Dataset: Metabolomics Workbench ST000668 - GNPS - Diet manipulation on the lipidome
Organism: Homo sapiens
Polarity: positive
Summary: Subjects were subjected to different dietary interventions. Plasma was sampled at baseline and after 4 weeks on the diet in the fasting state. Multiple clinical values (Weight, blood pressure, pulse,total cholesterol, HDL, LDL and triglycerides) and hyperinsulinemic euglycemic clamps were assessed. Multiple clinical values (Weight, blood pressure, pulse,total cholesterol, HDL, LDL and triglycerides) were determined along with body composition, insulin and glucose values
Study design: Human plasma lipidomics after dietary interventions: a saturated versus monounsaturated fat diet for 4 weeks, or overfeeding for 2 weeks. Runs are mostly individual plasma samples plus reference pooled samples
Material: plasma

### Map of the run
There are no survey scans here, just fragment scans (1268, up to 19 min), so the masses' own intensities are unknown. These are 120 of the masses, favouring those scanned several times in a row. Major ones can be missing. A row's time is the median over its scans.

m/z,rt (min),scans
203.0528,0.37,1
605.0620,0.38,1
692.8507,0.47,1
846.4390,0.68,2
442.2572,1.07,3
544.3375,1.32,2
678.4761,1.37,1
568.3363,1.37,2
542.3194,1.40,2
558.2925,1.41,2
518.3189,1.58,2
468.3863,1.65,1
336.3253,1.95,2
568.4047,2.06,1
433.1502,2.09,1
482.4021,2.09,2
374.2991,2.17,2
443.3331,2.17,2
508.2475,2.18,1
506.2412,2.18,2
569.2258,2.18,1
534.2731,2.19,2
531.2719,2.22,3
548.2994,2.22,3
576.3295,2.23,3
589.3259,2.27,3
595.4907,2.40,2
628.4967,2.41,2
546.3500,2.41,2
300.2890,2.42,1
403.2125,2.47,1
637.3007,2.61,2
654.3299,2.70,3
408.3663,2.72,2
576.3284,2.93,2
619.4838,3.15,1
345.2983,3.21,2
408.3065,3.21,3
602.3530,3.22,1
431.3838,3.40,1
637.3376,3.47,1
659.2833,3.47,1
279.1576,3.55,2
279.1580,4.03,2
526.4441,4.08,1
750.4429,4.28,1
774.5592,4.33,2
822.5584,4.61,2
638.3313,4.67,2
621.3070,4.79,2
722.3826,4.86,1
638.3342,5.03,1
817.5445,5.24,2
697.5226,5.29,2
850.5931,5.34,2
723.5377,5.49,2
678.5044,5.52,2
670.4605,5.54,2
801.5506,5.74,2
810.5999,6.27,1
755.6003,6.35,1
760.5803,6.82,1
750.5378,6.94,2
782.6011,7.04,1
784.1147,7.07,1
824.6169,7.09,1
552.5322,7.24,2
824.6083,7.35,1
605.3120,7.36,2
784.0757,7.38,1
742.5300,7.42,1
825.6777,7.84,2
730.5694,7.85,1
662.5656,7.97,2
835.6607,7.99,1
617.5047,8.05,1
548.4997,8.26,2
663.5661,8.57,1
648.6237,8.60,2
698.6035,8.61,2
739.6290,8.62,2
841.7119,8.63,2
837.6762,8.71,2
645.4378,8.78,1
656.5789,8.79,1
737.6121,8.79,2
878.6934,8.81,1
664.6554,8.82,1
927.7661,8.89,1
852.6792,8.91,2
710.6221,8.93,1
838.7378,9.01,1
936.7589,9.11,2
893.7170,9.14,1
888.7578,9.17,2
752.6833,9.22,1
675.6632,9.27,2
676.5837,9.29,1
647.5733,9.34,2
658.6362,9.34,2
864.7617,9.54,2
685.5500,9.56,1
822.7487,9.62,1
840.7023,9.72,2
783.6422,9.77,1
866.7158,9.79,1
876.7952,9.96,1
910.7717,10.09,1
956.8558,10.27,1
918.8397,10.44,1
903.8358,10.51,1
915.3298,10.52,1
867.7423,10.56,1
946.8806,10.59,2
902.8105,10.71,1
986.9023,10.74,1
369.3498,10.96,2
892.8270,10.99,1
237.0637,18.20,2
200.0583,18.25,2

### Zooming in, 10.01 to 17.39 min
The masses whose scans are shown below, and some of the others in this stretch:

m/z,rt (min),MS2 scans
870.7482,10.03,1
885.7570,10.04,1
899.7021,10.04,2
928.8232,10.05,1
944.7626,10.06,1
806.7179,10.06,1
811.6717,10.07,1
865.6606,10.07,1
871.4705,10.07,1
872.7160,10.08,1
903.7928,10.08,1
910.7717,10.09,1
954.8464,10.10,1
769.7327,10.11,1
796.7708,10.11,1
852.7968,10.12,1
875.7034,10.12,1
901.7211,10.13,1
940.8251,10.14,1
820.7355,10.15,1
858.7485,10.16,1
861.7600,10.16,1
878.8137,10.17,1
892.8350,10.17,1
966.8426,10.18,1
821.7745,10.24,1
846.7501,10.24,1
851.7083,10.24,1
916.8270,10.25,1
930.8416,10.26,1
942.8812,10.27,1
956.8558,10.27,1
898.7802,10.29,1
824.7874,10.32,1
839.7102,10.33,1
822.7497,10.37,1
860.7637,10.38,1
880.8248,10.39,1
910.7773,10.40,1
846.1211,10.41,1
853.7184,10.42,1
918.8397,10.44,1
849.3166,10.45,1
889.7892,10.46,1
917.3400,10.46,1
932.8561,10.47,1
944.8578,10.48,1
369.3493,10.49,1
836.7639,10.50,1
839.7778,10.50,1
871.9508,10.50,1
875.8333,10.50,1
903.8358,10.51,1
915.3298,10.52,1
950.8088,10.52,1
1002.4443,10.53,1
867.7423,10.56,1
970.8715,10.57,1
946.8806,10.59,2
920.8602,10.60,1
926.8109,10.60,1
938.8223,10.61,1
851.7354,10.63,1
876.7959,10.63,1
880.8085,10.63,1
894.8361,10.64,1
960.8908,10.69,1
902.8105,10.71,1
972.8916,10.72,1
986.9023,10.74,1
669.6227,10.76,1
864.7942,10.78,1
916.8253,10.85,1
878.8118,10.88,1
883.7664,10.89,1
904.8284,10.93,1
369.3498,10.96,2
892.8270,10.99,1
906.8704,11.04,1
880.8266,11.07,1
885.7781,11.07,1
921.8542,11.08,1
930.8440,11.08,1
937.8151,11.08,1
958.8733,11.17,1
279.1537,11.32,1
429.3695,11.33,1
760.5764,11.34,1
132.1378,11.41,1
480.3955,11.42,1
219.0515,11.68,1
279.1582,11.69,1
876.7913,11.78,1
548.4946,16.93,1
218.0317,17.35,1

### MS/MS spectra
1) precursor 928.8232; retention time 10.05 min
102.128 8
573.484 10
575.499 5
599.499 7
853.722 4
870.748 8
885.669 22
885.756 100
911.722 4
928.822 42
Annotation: Composition C59H110NO6+; not identified further. This scan alone may not settle the call. Some main peaks are unassigned, so the spectrum may be mixed.

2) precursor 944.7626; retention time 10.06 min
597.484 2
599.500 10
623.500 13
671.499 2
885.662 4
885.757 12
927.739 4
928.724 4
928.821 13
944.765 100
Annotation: Composition C61H102NO6+; not identified further. Confidence 0.95. Likely class: Glycerolipids.
Assigned peaks:
- 944.765 C61H102NO6+ (precursor)
- 927.739 C61H99O6+ (loss of NH3)
- 885.757 C59H99NO4+•
- 671.499 C45H67O4+
- 623.500 C41H67O4+
- 599.500 C39H67O4+
- 597.484 C39H65O4+

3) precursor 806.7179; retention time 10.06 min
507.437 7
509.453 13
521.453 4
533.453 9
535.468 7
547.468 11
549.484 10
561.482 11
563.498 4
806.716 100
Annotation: Lipid: TG 47:2 (C50H92O6, [M+NH4]+). Sum composition; the individual chains are not resolved.
Assigned peaks:
- 806.716 C50H96NO6+ (precursor)
- 549.484 C35H65O4+
- 533.453 C34H61O4+
- 521.453 C33H61O4+
- 509.453 C32H61O4+

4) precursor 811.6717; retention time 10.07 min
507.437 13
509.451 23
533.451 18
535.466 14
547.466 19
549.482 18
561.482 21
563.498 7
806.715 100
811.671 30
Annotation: Appears at about the same time as scan 3, and the two masses fit one molecule, C50H92O6, as [M+NH4]+ there and [M+Na]+ here. So this ion is probably C50H92NaO6+.

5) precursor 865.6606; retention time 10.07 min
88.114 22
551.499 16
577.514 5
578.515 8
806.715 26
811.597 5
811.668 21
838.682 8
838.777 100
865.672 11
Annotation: Tentative composition C53H94KO6+. Another ion of the same compound would help confirm this. Some main peaks are unassigned, so the spectrum may be mixed.

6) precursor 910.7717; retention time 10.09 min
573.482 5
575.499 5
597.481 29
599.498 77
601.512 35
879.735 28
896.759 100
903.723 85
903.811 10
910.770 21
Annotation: Tentative composition C58H102NO6+. The selected precursor is its M+2 isotope peak.

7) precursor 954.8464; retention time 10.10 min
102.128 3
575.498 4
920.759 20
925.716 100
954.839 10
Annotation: Tentative composition C61H112NO6+. This scan alone may not settle the call. Some main peaks are unassigned, so the spectrum may be mixed.

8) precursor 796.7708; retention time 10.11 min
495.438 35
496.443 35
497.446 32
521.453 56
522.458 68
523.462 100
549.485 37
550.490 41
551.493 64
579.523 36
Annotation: Tentative composition C50H102NO5+. Some main peaks are unassigned, so the spectrum may be mixed.

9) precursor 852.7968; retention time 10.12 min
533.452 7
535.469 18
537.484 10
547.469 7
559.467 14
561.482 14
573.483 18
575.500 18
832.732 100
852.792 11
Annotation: Tentative composition C53H106NO6+. Some main peaks are unassigned, so the spectrum may be mixed.

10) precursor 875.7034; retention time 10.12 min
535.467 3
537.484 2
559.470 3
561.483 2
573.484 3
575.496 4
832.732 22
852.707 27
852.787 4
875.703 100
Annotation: Tentative composition C55H96NaO6+. This scan alone may not settle the call.

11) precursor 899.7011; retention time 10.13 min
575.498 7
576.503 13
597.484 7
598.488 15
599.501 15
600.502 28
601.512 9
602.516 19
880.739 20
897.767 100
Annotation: Tentative composition C57H96NaO6+. Another ion of the same compound would help confirm this. Some main peaks are unassigned, so the spectrum may be mixed.

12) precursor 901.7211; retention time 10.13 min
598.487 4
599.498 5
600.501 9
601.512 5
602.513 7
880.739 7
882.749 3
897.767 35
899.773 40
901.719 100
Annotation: Tentative composition C57H98NaO6+.

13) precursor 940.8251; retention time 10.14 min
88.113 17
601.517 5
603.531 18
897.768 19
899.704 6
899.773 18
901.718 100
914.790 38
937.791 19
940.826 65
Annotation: Tentative composition C60H110NO6+. Some main peaks are unassigned, so the spectrum may be mixed.

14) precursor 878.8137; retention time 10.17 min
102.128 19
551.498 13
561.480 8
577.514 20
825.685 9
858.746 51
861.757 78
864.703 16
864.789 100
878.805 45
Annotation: Tentative composition C55H108NO6+. Some main peaks are unassigned, so the spectrum may be mixed.

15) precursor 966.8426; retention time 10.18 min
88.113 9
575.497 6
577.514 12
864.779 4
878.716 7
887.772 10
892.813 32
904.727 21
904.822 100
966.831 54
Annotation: Tentative composition C62H112NO6+. Confidence 0.76. Likely class: Glycerolipids.
Assigned peaks:
- 904.822 C61H108O4+•
- 892.813 C59H106NO4+ (loss of C3H6O2)

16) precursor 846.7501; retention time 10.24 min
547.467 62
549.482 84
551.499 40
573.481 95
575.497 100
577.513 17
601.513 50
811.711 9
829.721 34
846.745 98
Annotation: Lipid: TG 50:3 (C53H96O6, [M+NH4]+).

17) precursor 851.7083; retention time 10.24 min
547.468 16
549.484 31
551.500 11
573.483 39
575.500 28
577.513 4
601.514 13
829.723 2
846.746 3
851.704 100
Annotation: Comes out with scan 16, and together they fit one molecule, C53H96O6, as [M+NH4]+ there and [M+Na]+ here. So this ion is probably C53H96NaO6+.
Assigned peaks:
- 851.704 C53H96NaO6+ (precursor)
- 601.514 C37H70NaO4+
- 577.513 C35H70NaO4+
- 573.483 C35H66NaO4+
- 547.468 C33H64NaO4+

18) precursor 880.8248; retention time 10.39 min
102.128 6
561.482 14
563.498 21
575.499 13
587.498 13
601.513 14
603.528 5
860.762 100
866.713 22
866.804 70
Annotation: Tentative composition C55H110NO6+.

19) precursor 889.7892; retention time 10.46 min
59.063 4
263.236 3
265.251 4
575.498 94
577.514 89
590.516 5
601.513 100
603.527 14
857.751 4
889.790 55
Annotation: Tentative composition C55H105N2O6+. Another ion of the same compound would help confirm this. Confidence 0.58.
Assigned peaks:
- 889.790 C55H105N2O6+ (precursor)
- 603.527 C34H71N2O6+
- 601.513 C34H69N2O6+
- 577.514 C32H69N2O6+
- 575.498 C32H67N2O6+

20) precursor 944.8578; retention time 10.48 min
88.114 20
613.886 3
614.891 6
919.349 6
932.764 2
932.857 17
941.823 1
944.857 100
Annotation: Tentative composition C60H114NO6+.

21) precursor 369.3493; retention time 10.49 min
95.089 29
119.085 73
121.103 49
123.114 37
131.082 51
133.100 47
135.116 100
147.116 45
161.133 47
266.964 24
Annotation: Low-mass fragments fit 161.133 C12H17+, 135.116 C10H15+, 119.085 C9H11+.

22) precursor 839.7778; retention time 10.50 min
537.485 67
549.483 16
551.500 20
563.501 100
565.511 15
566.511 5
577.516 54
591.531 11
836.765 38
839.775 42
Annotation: Tentative composition C51H103N2O6+. Another ion of the same compound would help confirm this. Confidence 0.54.
Assigned peaks:
- 839.775 C51H103N2O6+ (precursor)
- 591.531 C33H71N2O6+
- 577.516 C32H69N2O6+
- 566.511 C35H68NO4+
- 563.501 C31H67N2O6+
- 551.500 C35H67O4+
- 549.483 C30H65N2O6+
- 537.485 C34H65O4+

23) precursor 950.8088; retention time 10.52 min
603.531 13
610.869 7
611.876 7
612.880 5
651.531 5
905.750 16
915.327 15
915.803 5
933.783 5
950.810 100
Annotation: Composition C61H108NO6+; not identified further. This scan alone may not settle the call.

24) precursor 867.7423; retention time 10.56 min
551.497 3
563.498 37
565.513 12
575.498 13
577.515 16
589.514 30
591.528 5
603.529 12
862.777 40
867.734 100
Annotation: Tentative composition C54H100NaO6+. Confidence 0.53.
Assigned peaks:
- 867.734 C54H100NaO6+ (precursor)
- 603.529 C37H72NaO4+
- 589.514 C36H70NaO4+
- 575.498 C35H68NaO4+
- 565.513 C34H70NaO4+
- 563.498 C34H68NaO4+
- 551.497 C33H68NaO4+

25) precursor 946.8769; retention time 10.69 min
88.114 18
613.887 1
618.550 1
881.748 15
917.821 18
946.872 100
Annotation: Tentative composition C60H116NO6+. This scan alone may not settle the call.

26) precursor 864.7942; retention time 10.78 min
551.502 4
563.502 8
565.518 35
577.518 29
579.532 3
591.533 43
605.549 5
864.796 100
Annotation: Level 3: TG 51:1 | C54H102O6 | [M+NH4]+.
Assigned peaks:
- 864.796 C54H106NO6+ (precursor)
- 605.549 C39H73O4+
- 591.533 C38H71O4+
- 579.532 C37H71O4+
- 577.518 C37H69O4+
- 565.518 C36H69O4+
- 563.502 C36H67O4+
- 551.502 C35H67O4+

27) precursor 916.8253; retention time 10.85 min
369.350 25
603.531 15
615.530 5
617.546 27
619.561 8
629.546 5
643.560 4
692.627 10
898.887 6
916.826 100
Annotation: [M+NH4]+ of TG 55:3, C58H106O6 (rule-based lipid annotation).
Assigned peaks:
- 916.826 C58H110NO6+ (precursor)
- 629.546 C41H73O4+
- 603.531 C39H71O4+
- 369.350 C27H45+

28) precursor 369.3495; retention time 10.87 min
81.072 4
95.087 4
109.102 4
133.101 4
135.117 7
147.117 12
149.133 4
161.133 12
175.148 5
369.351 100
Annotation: Tentatively Cholesterol, CC(C)CCCC(C)C1CCC2C3CC=C4CC(O)CCC4(C)C3CCC12C (C27H46O, [M+H-H2O]+). Confidence 0.61. Likely class: Steroids and steroid derivatives.
Chance of each structure for C27H46O [M+H-H2O]+:
- Cholesterol, CC(C)CCCC(C)C1CCC2C3CC=C4CC(O)CCC4(C)C3CCC12C: 0.61
- not listed: 0.39
Assigned peaks:
- 369.351 C27H45+ (precursor)
- 175.148 C13H19+ (loss of C14H26)
- 161.133 C12H17+
- 149.133 C11H17+
- 147.117 C11H15+
- 135.117 C10H15+
- 133.101 C10H13+

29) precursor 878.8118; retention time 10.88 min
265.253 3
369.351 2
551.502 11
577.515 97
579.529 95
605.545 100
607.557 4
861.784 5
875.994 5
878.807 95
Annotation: [M+NH4]+ of TG 52:1, C55H104O6 (rule-based lipid annotation).
Assigned peaks:
- 878.807 C55H108NO6+ (precursor)
- 861.784 C55H105O6+ (loss of NH3)
- 551.502 C35H67O4+

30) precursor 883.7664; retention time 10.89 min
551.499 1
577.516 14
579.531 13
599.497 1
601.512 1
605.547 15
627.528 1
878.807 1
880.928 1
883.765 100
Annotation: Appears at about the same time as scan 29, and together they fit one molecule, C55H104O6, as [M+NH4]+ there and [M+Na]+ here. So this ion is probably C55H104NaO6+.
Assigned peaks:
- 883.765 C55H104NaO6+ (precursor)
- 627.528 C39H72NaO4+
- 599.497 C37H68NaO4+
- 551.499 C33H68NaO4+

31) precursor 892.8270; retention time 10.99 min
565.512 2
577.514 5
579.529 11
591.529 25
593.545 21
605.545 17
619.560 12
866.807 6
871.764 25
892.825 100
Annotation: Lipid: TG 53:1 (C56H106O6, [M+NH4]+).

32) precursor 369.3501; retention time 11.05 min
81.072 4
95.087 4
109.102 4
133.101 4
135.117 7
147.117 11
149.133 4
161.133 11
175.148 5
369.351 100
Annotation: Composition C27H45+; not identified further. Confidence 1.00. Likely class: Steroids and steroid derivatives.
Assigned peaks:
- 369.351 C27H45+ (precursor)
- 175.148 C13H19+ (loss of C14H26)
- 161.133 C12H17+
- 149.133 C11H17+
- 147.117 C11H15+
- 135.117 C10H15+
- 133.101 C10H13+

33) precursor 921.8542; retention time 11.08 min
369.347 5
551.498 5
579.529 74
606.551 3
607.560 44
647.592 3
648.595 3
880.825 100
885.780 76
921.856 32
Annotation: Tentative composition C57H113N2O6+. Another ion of the same compound would help confirm this.

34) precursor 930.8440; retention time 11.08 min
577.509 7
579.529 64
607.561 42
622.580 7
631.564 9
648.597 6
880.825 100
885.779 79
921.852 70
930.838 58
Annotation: The ion is best explained as C59H112NO6+.
Assigned peaks:
- 930.838 C59H112NO6+ (precursor)
- 631.564 C41H75O4+

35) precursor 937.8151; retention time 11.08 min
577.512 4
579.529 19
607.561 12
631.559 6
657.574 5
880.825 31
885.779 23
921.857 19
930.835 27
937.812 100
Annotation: Tentative composition C59H110NaO6+. This scan alone may not settle the call.

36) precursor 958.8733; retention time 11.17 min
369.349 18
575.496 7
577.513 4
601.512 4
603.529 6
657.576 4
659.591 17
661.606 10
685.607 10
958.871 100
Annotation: triacylglycerol; TG 58:3; C61H112O6; [M+NH4]+.
Assigned peaks:
- 958.871 C61H116NO6+ (precursor)
- 369.349 C27H45+

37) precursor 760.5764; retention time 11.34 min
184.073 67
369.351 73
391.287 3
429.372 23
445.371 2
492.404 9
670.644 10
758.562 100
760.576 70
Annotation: PC 34:1, C42H82NO8P, [M+H]+; phosphatidylcholine by its class-specific fragments. Sum composition; the individual chains are not resolved.
Assigned peaks:
- 760.576 C42H83NO8P+ (precursor)
- 492.404 C30H54NO4+
- 369.351 C27H45+
- 184.073 C5H15NO4P+

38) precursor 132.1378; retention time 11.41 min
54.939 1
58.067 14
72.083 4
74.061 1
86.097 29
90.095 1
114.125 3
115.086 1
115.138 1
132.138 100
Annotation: Composition C7H18NO+; not identified further. This scan alone may not settle the call.

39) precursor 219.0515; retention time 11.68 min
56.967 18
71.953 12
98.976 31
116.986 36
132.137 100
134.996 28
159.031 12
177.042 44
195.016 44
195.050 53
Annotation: Precursor loses C2H2O to 177.042, C2H4O2 to 159.031.

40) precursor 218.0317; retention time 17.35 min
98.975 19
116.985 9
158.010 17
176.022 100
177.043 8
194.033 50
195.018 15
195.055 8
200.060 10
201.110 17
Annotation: Reads as metal adduct ion. Confidence 0.67.

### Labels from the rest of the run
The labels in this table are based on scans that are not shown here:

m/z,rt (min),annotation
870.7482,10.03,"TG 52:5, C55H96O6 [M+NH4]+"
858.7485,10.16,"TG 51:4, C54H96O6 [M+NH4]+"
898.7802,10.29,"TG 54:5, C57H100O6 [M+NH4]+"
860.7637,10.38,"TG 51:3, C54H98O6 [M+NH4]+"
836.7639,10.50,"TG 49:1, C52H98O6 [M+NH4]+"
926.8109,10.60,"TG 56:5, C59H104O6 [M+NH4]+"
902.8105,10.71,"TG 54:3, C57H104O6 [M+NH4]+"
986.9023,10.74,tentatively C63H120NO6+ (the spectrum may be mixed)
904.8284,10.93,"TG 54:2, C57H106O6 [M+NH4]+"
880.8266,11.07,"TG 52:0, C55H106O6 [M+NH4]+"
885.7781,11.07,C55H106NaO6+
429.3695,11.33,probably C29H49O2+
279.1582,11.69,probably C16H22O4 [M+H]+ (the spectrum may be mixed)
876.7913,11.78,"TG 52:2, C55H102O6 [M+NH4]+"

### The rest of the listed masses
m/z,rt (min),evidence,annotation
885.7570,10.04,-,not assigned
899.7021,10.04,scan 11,tentatively C57H96NaO6+ (the spectrum may be mixed)
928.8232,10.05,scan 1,probably C59H110NO6+ (the spectrum may be mixed)
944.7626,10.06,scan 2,C61H102NO6+
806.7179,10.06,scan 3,"TG 47:2, C50H92O6 [M+NH4]+"
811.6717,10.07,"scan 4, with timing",probably [M+Na]+ of the molecule that gives 806.7179 (TG 47:2)
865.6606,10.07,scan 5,tentatively C53H94KO6+ (the spectrum may be mixed)
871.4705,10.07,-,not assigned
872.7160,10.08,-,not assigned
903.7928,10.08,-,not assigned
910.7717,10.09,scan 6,perhaps an isotope peak of C58H102NO6+
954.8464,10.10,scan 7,tentatively C61H112NO6+ (the spectrum may be mixed)
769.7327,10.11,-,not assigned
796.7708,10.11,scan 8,tentatively C50H102NO5+ (the spectrum may be mixed)
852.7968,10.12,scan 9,tentatively C53H106NO6+ (the spectrum may be mixed)
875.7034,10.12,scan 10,tentatively C55H96NaO6+
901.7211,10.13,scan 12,tentatively C57H98NaO6+
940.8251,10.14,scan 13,tentatively C60H110NO6+ (the spectrum may be mixed)
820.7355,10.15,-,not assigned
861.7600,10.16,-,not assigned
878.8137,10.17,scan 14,tentatively C55H108NO6+ (the spectrum may be mixed)
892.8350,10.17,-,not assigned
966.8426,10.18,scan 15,tentatively C62H112NO6+
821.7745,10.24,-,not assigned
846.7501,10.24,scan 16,"TG 50:3, C53H96O6 [M+NH4]+"
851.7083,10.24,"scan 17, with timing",probably [M+Na]+ of the molecule that gives 846.7501 (TG 50:3)
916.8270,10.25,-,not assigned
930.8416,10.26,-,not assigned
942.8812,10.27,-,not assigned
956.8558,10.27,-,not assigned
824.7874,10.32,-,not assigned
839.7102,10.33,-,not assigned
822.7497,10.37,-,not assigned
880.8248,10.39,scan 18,tentatively C55H110NO6+
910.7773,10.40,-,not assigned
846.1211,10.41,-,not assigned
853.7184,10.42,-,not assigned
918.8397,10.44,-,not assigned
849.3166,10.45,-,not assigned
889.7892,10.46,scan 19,tentatively C55H105N2O6+
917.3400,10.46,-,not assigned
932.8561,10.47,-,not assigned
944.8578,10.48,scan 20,tentatively C60H114NO6+
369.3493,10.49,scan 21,not assigned
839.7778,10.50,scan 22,tentatively C51H103N2O6+
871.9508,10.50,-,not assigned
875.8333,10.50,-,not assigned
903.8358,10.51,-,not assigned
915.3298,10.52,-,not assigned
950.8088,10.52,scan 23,probably C61H108NO6+
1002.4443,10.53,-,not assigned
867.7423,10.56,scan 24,tentatively C54H100NaO6+
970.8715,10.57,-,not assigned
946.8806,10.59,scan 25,tentatively C60H116NO6+
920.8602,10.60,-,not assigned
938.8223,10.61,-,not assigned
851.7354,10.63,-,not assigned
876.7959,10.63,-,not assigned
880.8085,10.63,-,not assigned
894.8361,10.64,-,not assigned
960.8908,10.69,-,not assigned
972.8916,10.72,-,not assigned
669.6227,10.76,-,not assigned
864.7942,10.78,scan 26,"TG 51:1, C54H102O6 [M+NH4]+"
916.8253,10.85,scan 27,"TG 55:3, C58H106O6 [M+NH4]+"
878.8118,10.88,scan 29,"TG 52:1, C55H104O6 [M+NH4]+"
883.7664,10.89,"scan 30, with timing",probably [M+Na]+ of the molecule that gives 878.8118 (TG 52:1)
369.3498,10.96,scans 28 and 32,"tentatively Cholesterol, C27H46O [M+H-H2O]+"
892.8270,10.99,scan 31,"TG 53:1, C56H106O6 [M+NH4]+"
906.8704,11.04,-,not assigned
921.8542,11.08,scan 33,tentatively C57H113N2O6+
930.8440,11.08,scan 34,C59H112NO6+
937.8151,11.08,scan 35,tentatively C59H110NaO6+
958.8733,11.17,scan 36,"TG 58:3, C61H112O6 [M+NH4]+"
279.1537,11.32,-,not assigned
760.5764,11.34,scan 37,"PC 34:1, C42H82NO8P [M+H]+"
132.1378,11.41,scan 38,probably C7H18NO+
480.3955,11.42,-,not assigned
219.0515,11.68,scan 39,not assigned
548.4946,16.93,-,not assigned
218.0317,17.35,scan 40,probably a metal adduct ion

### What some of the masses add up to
- At 10.06 min, 2 masses probably come from one molecule, TG 47:2 (C50H92O6): 806.7179 [M+NH4]+ and 811.6717 [M+Na]+.
- At 10.24 min, 2 masses probably come from one molecule, TG 50:3 (C53H96O6): 846.7501 [M+NH4]+ and 851.7083 [M+Na]+.
- At 10.88 min, 2 masses probably come from one molecule, TG 52:1 (C55H104O6): 878.8118 [M+NH4]+ and 883.7664 [M+Na]+.